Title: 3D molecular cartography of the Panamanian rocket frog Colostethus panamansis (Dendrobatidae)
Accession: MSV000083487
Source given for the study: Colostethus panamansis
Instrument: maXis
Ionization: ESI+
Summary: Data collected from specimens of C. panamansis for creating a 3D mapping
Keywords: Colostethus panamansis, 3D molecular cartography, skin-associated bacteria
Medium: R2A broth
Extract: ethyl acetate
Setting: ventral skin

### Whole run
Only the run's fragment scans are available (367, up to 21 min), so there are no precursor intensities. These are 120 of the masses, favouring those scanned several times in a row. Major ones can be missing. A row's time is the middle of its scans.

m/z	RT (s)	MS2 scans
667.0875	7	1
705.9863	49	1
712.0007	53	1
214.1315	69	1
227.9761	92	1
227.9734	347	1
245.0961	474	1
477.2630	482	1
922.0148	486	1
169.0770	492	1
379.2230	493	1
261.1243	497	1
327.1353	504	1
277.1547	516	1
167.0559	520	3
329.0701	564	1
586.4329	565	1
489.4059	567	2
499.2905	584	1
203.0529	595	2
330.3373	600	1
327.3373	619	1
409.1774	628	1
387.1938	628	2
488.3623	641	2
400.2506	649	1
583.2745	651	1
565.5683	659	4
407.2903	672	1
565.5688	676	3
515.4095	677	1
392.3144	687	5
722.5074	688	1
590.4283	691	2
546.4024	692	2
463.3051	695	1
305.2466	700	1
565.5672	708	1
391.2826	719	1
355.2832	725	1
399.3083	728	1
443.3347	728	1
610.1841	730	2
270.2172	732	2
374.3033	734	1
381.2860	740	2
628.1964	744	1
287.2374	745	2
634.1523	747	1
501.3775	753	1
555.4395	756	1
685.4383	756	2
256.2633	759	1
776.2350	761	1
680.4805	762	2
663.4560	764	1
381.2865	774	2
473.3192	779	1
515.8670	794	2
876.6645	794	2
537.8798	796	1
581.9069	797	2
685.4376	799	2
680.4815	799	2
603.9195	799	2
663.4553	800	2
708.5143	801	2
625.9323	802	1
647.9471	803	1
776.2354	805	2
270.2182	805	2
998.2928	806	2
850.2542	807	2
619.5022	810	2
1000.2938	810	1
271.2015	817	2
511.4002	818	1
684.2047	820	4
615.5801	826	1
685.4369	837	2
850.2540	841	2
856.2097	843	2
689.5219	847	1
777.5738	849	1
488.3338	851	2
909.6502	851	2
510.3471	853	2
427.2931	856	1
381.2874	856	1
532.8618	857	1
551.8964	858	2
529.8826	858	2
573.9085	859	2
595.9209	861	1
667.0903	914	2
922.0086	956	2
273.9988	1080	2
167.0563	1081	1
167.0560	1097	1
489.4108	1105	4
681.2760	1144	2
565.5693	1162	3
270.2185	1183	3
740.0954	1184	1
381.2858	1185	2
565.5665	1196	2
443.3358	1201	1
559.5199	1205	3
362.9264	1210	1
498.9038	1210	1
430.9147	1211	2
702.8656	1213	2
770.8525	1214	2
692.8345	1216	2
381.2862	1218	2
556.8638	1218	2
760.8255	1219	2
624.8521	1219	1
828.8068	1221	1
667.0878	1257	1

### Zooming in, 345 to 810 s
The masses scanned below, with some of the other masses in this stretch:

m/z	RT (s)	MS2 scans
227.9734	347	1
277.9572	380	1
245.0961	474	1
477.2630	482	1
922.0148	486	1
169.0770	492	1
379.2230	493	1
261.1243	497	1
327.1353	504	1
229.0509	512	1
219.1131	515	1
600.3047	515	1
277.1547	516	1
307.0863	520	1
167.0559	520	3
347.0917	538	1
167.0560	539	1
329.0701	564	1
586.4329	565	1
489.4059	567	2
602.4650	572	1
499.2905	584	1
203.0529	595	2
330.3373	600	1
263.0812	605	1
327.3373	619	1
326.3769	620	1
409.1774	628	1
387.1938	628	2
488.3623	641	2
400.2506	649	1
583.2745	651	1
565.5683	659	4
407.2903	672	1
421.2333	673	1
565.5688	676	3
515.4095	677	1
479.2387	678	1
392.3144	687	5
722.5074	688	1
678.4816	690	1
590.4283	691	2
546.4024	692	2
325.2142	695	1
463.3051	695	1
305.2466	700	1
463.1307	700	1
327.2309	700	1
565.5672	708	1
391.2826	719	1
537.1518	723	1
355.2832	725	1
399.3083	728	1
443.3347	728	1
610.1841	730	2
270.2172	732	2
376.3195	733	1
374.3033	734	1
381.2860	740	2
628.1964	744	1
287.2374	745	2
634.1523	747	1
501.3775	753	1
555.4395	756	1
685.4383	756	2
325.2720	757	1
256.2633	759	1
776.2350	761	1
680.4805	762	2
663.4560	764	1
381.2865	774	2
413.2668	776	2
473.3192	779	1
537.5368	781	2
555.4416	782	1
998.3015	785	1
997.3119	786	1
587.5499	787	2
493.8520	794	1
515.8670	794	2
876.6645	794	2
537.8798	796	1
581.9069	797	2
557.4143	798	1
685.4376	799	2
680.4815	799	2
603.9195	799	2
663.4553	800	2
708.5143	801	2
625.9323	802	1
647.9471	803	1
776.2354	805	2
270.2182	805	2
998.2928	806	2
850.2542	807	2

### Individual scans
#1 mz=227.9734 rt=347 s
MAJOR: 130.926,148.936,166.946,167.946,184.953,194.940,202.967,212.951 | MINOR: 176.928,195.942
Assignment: Likely inorganic or metal-containing ion. This scan alone may not settle the call.

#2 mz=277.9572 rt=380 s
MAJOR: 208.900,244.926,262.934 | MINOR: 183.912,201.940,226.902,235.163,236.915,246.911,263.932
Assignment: Likely inorganic or metal-containing ion.

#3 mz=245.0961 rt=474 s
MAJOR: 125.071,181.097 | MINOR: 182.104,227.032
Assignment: Formula candidates: C10H17N2O3S+, score 0.17.

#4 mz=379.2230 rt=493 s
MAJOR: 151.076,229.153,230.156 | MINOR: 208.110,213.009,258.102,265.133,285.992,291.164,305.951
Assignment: Best ion formula, uncertain: C20H31N2O5+.
Peak formulas, by exact mass: m/z 151.076 C9H11O2+; m/z 229.153 C11H21N2O3+; m/z 265.133 C17H17N2O+

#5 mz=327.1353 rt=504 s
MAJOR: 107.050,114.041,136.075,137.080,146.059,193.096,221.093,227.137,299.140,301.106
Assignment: C18H19N2O4+; most likely C18H18N2O4 as [M+H]+. No structure assigned. This scan alone may not settle the call.
Peak formulas, by exact mass: m/z 107.050 C7H7O+; m/z 136.075 C8H10NO+; m/z 146.059 C9H8NO+; m/z 193.096 C10H13N2O2+; m/z 221.093 C11H13N2O3+; m/z 299.140 C17H19N2O3+ (loss of CO)
Possible structures for C18H18N2O4 [M+H]+ (probability): O=C1NC(Cc2ccc(O)cc2)C(=O)NC1Cc1ccc(O)cc1, p=33%; none of these, p=67%

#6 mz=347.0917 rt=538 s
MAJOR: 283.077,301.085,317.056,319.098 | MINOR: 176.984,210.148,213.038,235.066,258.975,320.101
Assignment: Best ion formula, uncertain: C21H15O5+.
Peak formulas, by exact mass: m/z 283.077 C20H11O2+ (loss of CH2O2 + H2O); m/z 301.085 C20H13O3+ (loss of CH2O2); m/z 319.098 C20H15O4+ (loss of CO)

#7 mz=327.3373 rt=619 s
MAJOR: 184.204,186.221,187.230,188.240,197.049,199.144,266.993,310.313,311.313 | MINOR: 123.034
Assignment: Best ion formula, uncertain: C20H43N2O+.

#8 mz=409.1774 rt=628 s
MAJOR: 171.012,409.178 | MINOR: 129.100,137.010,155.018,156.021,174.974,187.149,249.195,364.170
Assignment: Best ion formula, uncertain: C21H26N2NaO5+. Another ion of the same compound would help confirm this.
Peak formulas, by exact mass: m/z 187.149 C14H19+; m/z 409.178 precursor

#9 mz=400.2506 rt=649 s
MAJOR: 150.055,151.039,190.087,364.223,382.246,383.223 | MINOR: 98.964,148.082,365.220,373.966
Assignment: Best ion formula, uncertain: C24H34NO4+. This scan alone may not settle the call.
Peak formulas, by exact mass: m/z 150.055 C8H8NO2+; m/z 151.039 C8H7O3+; m/z 190.087 C11H12NO2+; m/z 364.223 C24H30NO2+ (loss of 2 H2O); m/z 383.223 C24H31O4+ (loss of NH3)
Possible structures for C24H33NO4 [M+H]+ (probability): CC(=CCCC(C)=CCc1cc(C(=O)O)ccc1N)CCC=C(C)CCC(=O)O (in silico), p=12%; none of these, p=88%

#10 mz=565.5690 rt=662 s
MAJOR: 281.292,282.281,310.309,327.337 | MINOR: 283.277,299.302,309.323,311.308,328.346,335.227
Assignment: C36H73N2O2+; most likely C36H72N2O2 as [M+H]+. No structure assigned.
Peak formulas, by exact mass: m/z 281.292 C18H37N2+; m/z 282.281 C18H36NO+; m/z 283.277 C17H35N2O+; m/z 309.323 C20H41N2+; m/z 310.309 C20H40NO+; m/z 311.308 C19H39N2O+; m/z 327.337 C20H43N2O+
Possible structures for C36H72N2O2 [M+H]+ (probability): N-[2-(hexadecanoylamino)ethyl]octadecanamide, CCCCCCCCCCCCCCCCCC(=O)NCCNC(=O)CCCCCCCCCCCCCCC, p=54%; none of these, p=46%

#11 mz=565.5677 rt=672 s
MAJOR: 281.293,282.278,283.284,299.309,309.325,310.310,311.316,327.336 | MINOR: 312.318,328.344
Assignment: C36H73N2O2+; most likely C36H72N2O2 as [M+H]+. No structure assigned.
Peak formulas, by exact mass: m/z 281.293 C18H37N2+; m/z 282.278 C18H36NO+; m/z 299.309 C18H39N2O+; m/z 309.325 C20H41N2+; m/z 310.310 C20H40NO+; m/z 327.336 C20H43N2O+
Possible structures for C36H72N2O2 [M+H]+ (probability): N-[2-(hexadecanoylamino)ethyl]octadecanamide, CCCCCCCCCCCCCCCCCC(=O)NCCNC(=O)CCCCCCCCCCCCCCC, p=55%; none of these, p=45%

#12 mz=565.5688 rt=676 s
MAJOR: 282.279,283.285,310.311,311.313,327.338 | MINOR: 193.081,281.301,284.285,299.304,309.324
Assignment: C36H73N2O2+; most likely C36H72N2O2 as [M+H]+. No structure assigned.
Peak formulas, by exact mass: m/z 282.279 C18H36NO+; m/z 299.304 C18H39N2O+; m/z 309.324 C20H41N2+; m/z 310.311 C20H40NO+; m/z 327.338 C20H43N2O+
Possible structures for C36H72N2O2 [M+H]+ (probability): N-[2-(hexadecanoylamino)ethyl]octadecanamide, CCCCCCCCCCCCCCCCCC(=O)NCCNC(=O)CCCCCCCCCCCCCCC, p=55%; none of these, p=45%

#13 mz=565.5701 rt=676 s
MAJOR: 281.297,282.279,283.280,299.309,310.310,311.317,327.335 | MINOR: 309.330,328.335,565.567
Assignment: C36H73N2O2+; most likely C36H72N2O2 as [M+H]+. No structure assigned.
Peak formulas, by exact mass: m/z 281.297 C18H37N2+; m/z 282.279 C18H36NO+; m/z 299.309 C18H39N2O+; m/z 310.310 C20H40NO+; m/z 327.335 C20H43N2O+; m/z 565.567 precursor
Possible structures for C36H72N2O2 [M+H]+ (probability): N-[2-(hexadecanoylamino)ethyl]octadecanamide, CCCCCCCCCCCCCCCCCC(=O)NCCNC(=O)CCCCCCCCCCCCCCC, p=55%; none of these, p=45%

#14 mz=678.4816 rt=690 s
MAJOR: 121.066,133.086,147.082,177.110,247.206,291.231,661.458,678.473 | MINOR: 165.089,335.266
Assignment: C35H68NO11+; most likely C35H64O11 as [M+NH4]+. No structure assigned.
Peak formulas, by exact mass: m/z 121.066 C8H9O+; m/z 133.086 C6H13O3+; m/z 147.082 C10H11O+; m/z 165.089 C10H13O2+; m/z 247.206 C17H27O+; m/z 291.231 C19H31O2+; m/z 661.458 C35H65O11+ (loss of NH3); m/z 678.473 precursor
Possible structures for C35H64O11 [M+NH4]+ (probability): CCCCCCCCCc1ccc(OCCOCCOCCOCCOCCOCCOCCOCCOCCOCCO)cc1, p=26%; CCCCCCC(C)(C)c1ccc(OCCOCCOCCOCCOCCOCCOCCOCCOCCOCCO)cc1, p=16%; CC(C)CC(C)CC(C)c1ccc(OCCOCCOCCOCCOCCOCCOCCOCCOCCOCCO)cc1, p=4%; none of these, p=54%

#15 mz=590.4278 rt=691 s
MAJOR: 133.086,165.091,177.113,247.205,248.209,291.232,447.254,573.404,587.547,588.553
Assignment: Tentatively CCCCCCCCCc1ccc(OCCOCCOCCOCCOCCOCCOCCOCCO)cc1 (C31H56O9, [M+NH4]+).
Peak formulas, by exact mass: m/z 165.091 C10H13O2+; m/z 247.205 C17H27O+; m/z 291.232 C19H31O2+; m/z 447.254 C22H39O9+; m/z 573.404 C31H57O9+ (loss of NH3)
Possible structures for C31H56O9 [M+NH4]+ (probability): CCCCCCCCCc1ccc(OCCOCCOCCOCCOCCOCCOCCOCCO)cc1, p=68%; none of these, p=32%

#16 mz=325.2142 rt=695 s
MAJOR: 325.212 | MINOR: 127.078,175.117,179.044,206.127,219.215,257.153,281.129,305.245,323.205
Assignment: The ion is C20H30NaO2+. Another ion of the same compound would help confirm this.

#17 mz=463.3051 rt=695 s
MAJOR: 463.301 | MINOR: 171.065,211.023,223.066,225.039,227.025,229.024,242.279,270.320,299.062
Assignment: Best ion formula, uncertain: C25H44NaO6+. Another ion of the same compound would help confirm this.

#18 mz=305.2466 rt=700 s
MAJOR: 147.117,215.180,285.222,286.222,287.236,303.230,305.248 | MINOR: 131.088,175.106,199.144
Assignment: The ion is C20H33O2+.

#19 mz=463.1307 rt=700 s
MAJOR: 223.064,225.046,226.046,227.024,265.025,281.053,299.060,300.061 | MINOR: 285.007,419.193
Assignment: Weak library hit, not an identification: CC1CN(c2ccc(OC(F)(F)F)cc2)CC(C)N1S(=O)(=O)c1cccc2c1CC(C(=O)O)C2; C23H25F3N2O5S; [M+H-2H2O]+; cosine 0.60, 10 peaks.

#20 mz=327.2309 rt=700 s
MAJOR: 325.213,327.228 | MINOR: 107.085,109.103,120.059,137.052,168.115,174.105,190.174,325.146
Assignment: The ion is C20H32NaO2+. Another ion of the same compound would help confirm this.

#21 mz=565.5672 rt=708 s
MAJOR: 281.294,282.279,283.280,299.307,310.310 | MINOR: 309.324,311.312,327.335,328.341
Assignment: C36H73N2O2+; most likely C36H72N2O2 as [M+H]+. No structure assigned.
Peak formulas, by exact mass: m/z 281.294 C18H37N2+; m/z 282.279 C18H36NO+; m/z 299.307 C18H39N2O+; m/z 309.324 C20H41N2+; m/z 310.310 C20H40NO+; m/z 327.335 C20H43N2O+
Possible structures for C36H72N2O2 [M+H]+ (probability): N-[2-(hexadecanoylamino)ethyl]octadecanamide, CCCCCCCCCCCCCCCCCC(=O)NCCNC(=O)CCCCCCCCCCCCCCC, p=55%; none of these, p=45%

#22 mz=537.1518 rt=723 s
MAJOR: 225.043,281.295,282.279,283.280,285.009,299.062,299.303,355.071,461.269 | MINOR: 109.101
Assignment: Likely siloxane background ion. This scan alone may not settle the call.

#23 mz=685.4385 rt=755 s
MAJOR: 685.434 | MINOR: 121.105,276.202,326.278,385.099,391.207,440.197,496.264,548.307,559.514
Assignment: Best ion formula, uncertain: C42H63NaO4P+. Another ion of the same compound would help confirm this.

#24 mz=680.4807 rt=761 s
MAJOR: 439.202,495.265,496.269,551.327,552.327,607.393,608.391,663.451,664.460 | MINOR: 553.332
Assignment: Best ion formula, uncertain: C42H67NO4P+. Class: Organic phosphoric acids and derivatives.
Peak formulas, by exact mass: m/z 439.202 C26H32O4P+; m/z 495.265 C30H40O4P+; m/z 551.327 C34H48O4P+; m/z 552.327 C33H47NO4P+; m/z 607.393 C38H56O4P+ (loss of C4H11N); m/z 608.391 C37H55NO4P+ (loss of C5H12); m/z 663.451 C42H64O4P+ (loss of NH3)

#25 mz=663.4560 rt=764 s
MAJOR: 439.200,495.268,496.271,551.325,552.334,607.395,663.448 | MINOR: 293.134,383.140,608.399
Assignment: Tentatively Tris(2,4-di-tert-butylphenyl)phosphate, CC(C)(C)c1ccc(OP(=O)(Oc2ccc(C(C)(C)C)cc2C(C)(C)C)Oc2ccc(C(C)(C)C)cc2C(C)(C)C)c(C(C)(C)C)c1 (C42H63O4P, [M+H]+).
Peak formulas, by exact mass: m/z 293.134 C23H17+; m/z 383.140 C22H24O4P+; m/z 439.200 C26H32O4P+; m/z 495.268 C30H40O4P+; m/z 551.325 C34H48O4P+; m/z 607.395 C38H56O4P+ (loss of C4H8); m/z 663.448 precursor
Possible structures for C42H63O4P [M+H]+ (probability): Tris(2,4-di-tert-butylphenyl)phosphate, CC(C)(C)c1ccc(OP(=O)(Oc2ccc(C(C)(C)C)cc2C(C)(C)C)Oc2ccc(C(C)(C)C)cc2C(C)(C)C)c(C(C)(C)C)c1, p=52%; tris(3,4-ditert-butylphenyl) phosphate, CC(C)(C)c1ccc(OP(=O)(Oc2ccc(C(C)(C)C)c(C(C)(C)C)c2)Oc2ccc(C(C)(C)C)c(C(C)(C)C)c2)cc1C(C)(C)C, p=4%; tris(2,5-ditert-butylphenyl) phosphate, CC(C)(C)c1ccc(C(C)(C)C)c(OP(=O)(Oc2cc(C(C)(C)C)ccc2C(C)(C)C)Oc2cc(C(C)(C)C)ccc2C(C)(C)C)c1, p=4%; tris(3,5-ditert-butylphenyl) phosphate, CC(C)(C)c1cc(OP(=O)(Oc2cc(C(C)(C)C)cc(C(C)(C)C)c2)Oc2cc(C(C)(C)C)cc(C(C)(C)C)c2)cc(C(C)(C)C)c1, p=3%; none of these, p=37%

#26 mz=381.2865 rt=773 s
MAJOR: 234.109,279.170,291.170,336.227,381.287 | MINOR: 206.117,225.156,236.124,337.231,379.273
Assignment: C20H37N4O3+; most likely C20H36N4O3 as [M+H]+. No structure assigned.

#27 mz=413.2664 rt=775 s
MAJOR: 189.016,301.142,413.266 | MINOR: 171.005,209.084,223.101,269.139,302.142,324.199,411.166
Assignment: C24H38NaO4+; most likely C24H38O4 as [M+Na]+. No structure assigned. Class: Benzene and substituted derivatives.
Peak formulas, by exact mass: m/z 301.142 C16H22NaO4+; m/z 413.266 precursor

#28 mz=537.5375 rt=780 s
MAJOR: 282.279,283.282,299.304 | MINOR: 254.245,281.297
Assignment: Tentatively N-[2-(hexadecanoylamino)ethyl]hexadecanamide, CCCCCCCCCCCCCCCC(=O)NCCNC(=O)CCCCCCCCCCCCCCC or a related isomer (C34H68N2O2, [M+H]+). Class: Fatty Acyls.
Peak formulas, by exact mass: m/z 254.245 C16H32NO+; m/z 281.297 C18H37N2+; m/z 282.279 C18H36NO+; m/z 299.304 C18H39N2O+

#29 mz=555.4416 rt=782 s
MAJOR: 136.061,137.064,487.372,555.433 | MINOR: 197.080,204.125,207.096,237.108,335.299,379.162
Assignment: Unassigned.

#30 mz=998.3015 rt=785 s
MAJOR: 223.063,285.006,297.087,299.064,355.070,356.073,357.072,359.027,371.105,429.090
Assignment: Likely siloxane background ion.

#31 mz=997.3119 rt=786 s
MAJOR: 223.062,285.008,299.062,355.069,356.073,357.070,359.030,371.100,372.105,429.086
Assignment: Likely siloxane background ion.

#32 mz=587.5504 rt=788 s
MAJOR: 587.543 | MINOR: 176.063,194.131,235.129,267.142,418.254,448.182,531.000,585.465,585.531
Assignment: The ion is C36H72N2NaO2+. Another ion of the same compound would help confirm this.

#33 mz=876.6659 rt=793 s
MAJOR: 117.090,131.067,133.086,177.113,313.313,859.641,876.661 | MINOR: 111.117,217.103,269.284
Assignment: Best ion formula, uncertain: C44H94NO15+.
Peak formulas, by exact mass: m/z 111.117 C8H15+; m/z 117.090 C6H13O2+; m/z 133.086 C6H13O3+; m/z 177.113 C8H17O4+; m/z 217.103 C17H13+; m/z 269.284 C18H37O+; m/z 313.313 C20H41O2+; m/z 859.641 C44H91O15+ (loss of NH3); m/z 876.661 precursor
Possible structures for C44H90O15 [M+NH4]+ (probability): CCCCCCCCCCCCCCCCOCCOCCOCCOCCOCCOCCOCCOCCOCCOCCOCCOCCOCCOCCO, p=9%; CCCCCCCCOCCOCCOCCOCCOCCOCCOCCOCCOCCOCCOCCOCCOCCOCCOCCCCCCCC, p=4%; none of these, p=87%

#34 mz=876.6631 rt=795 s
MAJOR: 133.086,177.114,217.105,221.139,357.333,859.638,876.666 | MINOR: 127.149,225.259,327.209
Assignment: Best ion formula, uncertain: C44H94NO15+.
Peak formulas, by exact mass: m/z 127.149 C9H19+; m/z 133.086 C6H13O3+; m/z 177.114 C8H17O4+; m/z 217.105 C10H17O5+; m/z 221.139 C10H21O5+; m/z 225.259 C16H33+; m/z 327.209 C25H27+; m/z 357.333 C22H45O3+; m/z 859.638 C44H91O15+ (loss of NH3); m/z 876.666 precursor
Possible structures for C44H90O15 [M+NH4]+ (probability): CCCCCCCCCCCCCCCCOCCOCCOCCOCCOCCOCCOCCOCCOCCOCCOCCOCCOCCOCCO, p=20%; none of these, p=80%

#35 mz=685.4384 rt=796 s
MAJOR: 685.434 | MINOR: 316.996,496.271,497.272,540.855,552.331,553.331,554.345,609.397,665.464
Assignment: Best ion formula, uncertain: C42H63NaO4P+. Another ion of the same compound would help confirm this.

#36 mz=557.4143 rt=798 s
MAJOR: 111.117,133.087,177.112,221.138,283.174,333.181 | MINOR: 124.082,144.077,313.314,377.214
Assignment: Small ions: 111.117 C8H15+.

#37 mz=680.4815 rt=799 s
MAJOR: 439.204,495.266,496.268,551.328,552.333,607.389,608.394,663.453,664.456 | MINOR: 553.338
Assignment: [M+NH4]+ of C42H63O4P, probably Tris(2,4-di-tert-butylphenyl)phosphate, CC(C)(C)c1ccc(OP(=O)(Oc2ccc(C(C)(C)C)cc2C(C)(C)C)Oc2ccc(C(C)(C)C)cc2C(C)(C)C)c(C(C)(C)C)c1. Class: Organic phosphoric acids and derivatives.
Peak formulas, by exact mass: m/z 439.204 C26H32O4P+; m/z 495.266 C30H40O4P+; m/z 551.328 C34H48O4P+; m/z 607.389 C38H56O4P+ (loss of C4H11N); m/z 663.453 C42H64O4P+ (loss of NH3)
Possible structures for C42H63O4P [M+NH4]+ (probability): Tris(2,4-di-tert-butylphenyl)phosphate, CC(C)(C)c1ccc(OP(=O)(Oc2ccc(C(C)(C)C)cc2C(C)(C)C)Oc2ccc(C(C)(C)C)cc2C(C)(C)C)c(C(C)(C)C)c1, p=84%; none of these, p=16%

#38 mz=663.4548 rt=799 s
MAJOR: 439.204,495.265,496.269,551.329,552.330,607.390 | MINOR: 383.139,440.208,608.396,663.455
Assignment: Comes out with scan 37, and together they fit one molecule, C42H63O4P, as [M+NH4]+ there and [M+H]+ here. Putatively Tris(2,4-di-tert-butylphenyl)phosphate (C42H63O4P, [M+H]+): CC(C)(C)c1ccc(OP(=O)(Oc2ccc(C(C)(C)C)cc2C(C)(C)C)Oc2ccc(C(C)(C)C)cc2C(C)(C)C)c(C(C)(C)C)c1. Class: Organic phosphoric acids and derivatives.
Peak formulas, by exact mass: m/z 383.139 C22H24O4P+; m/z 439.204 C26H32O4P+; m/z 495.265 C30H40O4P+; m/z 551.329 C34H48O4P+; m/z 607.390 C38H56O4P+ (loss of C4H8); m/z 663.455 precursor

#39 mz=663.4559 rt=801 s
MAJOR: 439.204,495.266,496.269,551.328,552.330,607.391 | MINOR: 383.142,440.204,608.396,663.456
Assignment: Comes out with scan 37, and the two masses fit one molecule, C42H63O4P, as [M+NH4]+ there and [M+H]+ here. [M+H]+ of Tris(2,4-di-tert-butylphenyl)phosphate (C42H63O4P); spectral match. CC(C)(C)c1ccc(OP(=O)(Oc2ccc(C(C)(C)C)cc2C(C)(C)C)Oc2ccc(C(C)(C)C)cc2C(C)(C)C)c(C(C)(C)C)c1. Belongs to Organic acids and derivatives / Organic phosphoric acids and derivatives.
Peak formulas, by exact mass: m/z 383.142 C22H24O4P+; m/z 439.204 C26H32O4P+; m/z 495.266 C30H40O4P+; m/z 551.328 C34H48O4P+; m/z 607.391 C38H56O4P+ (loss of C4H8); m/z 663.456 precursor

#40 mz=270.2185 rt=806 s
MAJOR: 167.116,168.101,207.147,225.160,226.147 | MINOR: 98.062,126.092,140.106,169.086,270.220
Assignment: Best ion formula, uncertain: C14H28N3O2+.
Peak formulas, by exact mass: m/z 98.062 C5H8NO+; m/z 126.092 C7H12NO+; m/z 140.106 C8H14NO+; m/z 167.116 C9H15N2O+; m/z 168.101 C9H14NO2+; m/z 207.147 C12H19N2O+; m/z 225.160 C12H21N2O2+ (loss of C2H7N); m/z 270.220 precursor

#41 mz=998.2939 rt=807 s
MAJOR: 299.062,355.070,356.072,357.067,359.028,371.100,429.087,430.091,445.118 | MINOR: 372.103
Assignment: Likely siloxane background ion.

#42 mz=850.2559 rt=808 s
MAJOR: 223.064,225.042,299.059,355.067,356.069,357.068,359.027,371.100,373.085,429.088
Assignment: Likely siloxane background ion.

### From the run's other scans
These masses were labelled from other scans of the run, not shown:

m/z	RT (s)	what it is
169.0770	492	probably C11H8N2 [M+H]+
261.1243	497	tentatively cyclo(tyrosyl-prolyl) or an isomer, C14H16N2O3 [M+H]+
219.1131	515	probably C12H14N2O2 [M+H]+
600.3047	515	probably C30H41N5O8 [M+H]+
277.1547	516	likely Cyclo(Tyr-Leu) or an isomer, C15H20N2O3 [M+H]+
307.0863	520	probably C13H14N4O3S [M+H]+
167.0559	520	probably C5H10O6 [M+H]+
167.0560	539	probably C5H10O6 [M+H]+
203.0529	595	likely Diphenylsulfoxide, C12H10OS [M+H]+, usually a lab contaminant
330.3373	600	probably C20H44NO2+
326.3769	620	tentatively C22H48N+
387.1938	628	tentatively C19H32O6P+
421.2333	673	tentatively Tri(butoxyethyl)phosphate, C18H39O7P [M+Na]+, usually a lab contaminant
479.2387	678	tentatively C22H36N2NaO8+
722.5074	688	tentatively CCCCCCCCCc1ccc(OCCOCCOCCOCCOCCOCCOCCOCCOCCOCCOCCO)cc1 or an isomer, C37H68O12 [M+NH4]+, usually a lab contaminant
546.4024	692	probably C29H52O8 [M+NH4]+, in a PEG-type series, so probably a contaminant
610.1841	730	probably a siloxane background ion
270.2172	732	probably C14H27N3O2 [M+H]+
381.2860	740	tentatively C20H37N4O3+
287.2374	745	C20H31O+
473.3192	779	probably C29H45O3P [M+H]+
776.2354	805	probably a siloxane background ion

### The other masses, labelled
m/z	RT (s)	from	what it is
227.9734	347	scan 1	probably an inorganic or metal-containing ion
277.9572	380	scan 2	probably an inorganic or metal-containing ion
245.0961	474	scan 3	unknown
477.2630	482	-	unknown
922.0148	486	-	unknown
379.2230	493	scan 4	tentatively C20H31N2O5+
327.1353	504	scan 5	probably C18H18N2O4 [M+H]+
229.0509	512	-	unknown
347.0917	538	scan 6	tentatively C21H15O5+
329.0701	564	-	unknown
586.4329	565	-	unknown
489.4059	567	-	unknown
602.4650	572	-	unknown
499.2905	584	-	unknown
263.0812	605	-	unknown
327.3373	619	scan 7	tentatively C20H43N2O+
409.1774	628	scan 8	tentatively C21H26N2NaO5+
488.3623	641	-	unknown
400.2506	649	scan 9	tentatively C24H34NO4+
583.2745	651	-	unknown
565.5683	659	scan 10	probably C36H72N2O2 [M+H]+
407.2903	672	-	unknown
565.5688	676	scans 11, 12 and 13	probably C36H72N2O2 [M+H]+
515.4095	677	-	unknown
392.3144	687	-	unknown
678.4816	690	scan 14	probably C35H64O11 [M+NH4]+, in a PEG-type series, so probably a contaminant
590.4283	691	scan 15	tentatively CCCCCCCCCc1ccc(OCCOCCOCCOCCOCCOCCOCCOCCO)cc1, C31H56O9 [M+NH4]+, usually a lab contaminant
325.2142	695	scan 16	probably C20H30NaO2+
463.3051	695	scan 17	tentatively C25H44NaO6+
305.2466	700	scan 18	probably C20H33O2+
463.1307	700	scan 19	unknown
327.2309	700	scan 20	probably C20H32NaO2+
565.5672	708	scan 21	probably C36H72N2O2 [M+H]+
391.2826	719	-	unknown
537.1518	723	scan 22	probably a siloxane background ion
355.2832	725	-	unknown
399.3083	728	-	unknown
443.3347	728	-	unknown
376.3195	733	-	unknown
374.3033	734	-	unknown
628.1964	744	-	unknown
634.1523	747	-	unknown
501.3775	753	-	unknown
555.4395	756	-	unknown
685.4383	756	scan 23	tentatively C42H63NaO4P+
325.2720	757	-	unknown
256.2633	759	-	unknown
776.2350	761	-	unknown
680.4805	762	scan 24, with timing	probably [M+NH4]+ of the molecule that gives 663.4560 (tentatively Tris(2,4-di-tert-butylphenyl)phosphate), usually a lab contaminant
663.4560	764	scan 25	tentatively Tris(2,4-di-tert-butylphenyl)phosphate, C42H63O4P [M+H]+, usually a lab contaminant
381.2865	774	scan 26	probably C20H36N4O3 [M+H]+
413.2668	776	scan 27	probably C24H38O4 [M+Na]+
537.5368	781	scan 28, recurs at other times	tentatively N-[2-(hexadecanoylamino)ethyl]hexadecanamide or an isomer, C34H68N2O2 [M+H]+, usually a lab contaminant (perhaps background, or a peak's tail)
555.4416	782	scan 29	unknown
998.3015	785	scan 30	probably a siloxane background ion
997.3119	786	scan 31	probably a siloxane background ion
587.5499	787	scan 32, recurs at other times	probably C36H72N2NaO2+ (perhaps background, or a peak's tail)
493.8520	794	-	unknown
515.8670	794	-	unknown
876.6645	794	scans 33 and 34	tentatively C44H94NO15+
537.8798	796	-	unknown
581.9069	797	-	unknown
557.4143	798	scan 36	unknown
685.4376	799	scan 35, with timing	probably [M+Na]+ of the molecule that gives 663.4553 (putatively Tris(2,4-di-tert-butylphenyl)phosphate), usually a lab contaminant
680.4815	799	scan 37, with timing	probably [M+NH4]+ of the molecule that gives 663.4553 (putatively Tris(2,4-di-tert-butylphenyl)phosphate), usually a lab contaminant
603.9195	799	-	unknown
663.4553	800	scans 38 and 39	putatively Tris(2,4-di-tert-butylphenyl)phosphate, C42H63O4P [M+H]+, usually a lab contaminant
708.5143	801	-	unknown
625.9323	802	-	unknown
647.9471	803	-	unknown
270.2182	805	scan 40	tentatively C14H28N3O2+
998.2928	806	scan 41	probably a siloxane background ion
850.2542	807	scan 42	probably a siloxane background ion

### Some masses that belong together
- At 764 s, 2 masses probably come from one molecule, tentatively Tris(2,4-di-tert-butylphenyl)phosphate (C42H63O4P), usually a lab contaminant: 663.4560 [M+H]+ and 680.4805 [M+NH4]+.
- At 800 s, 3 masses probably come from one molecule, putatively Tris(2,4-di-tert-butylphenyl)phosphate (C42H63O4P), usually a lab contaminant: 663.4553 [M+H]+, 685.4376 [M+Na]+ and 680.4815 [M+NH4]+.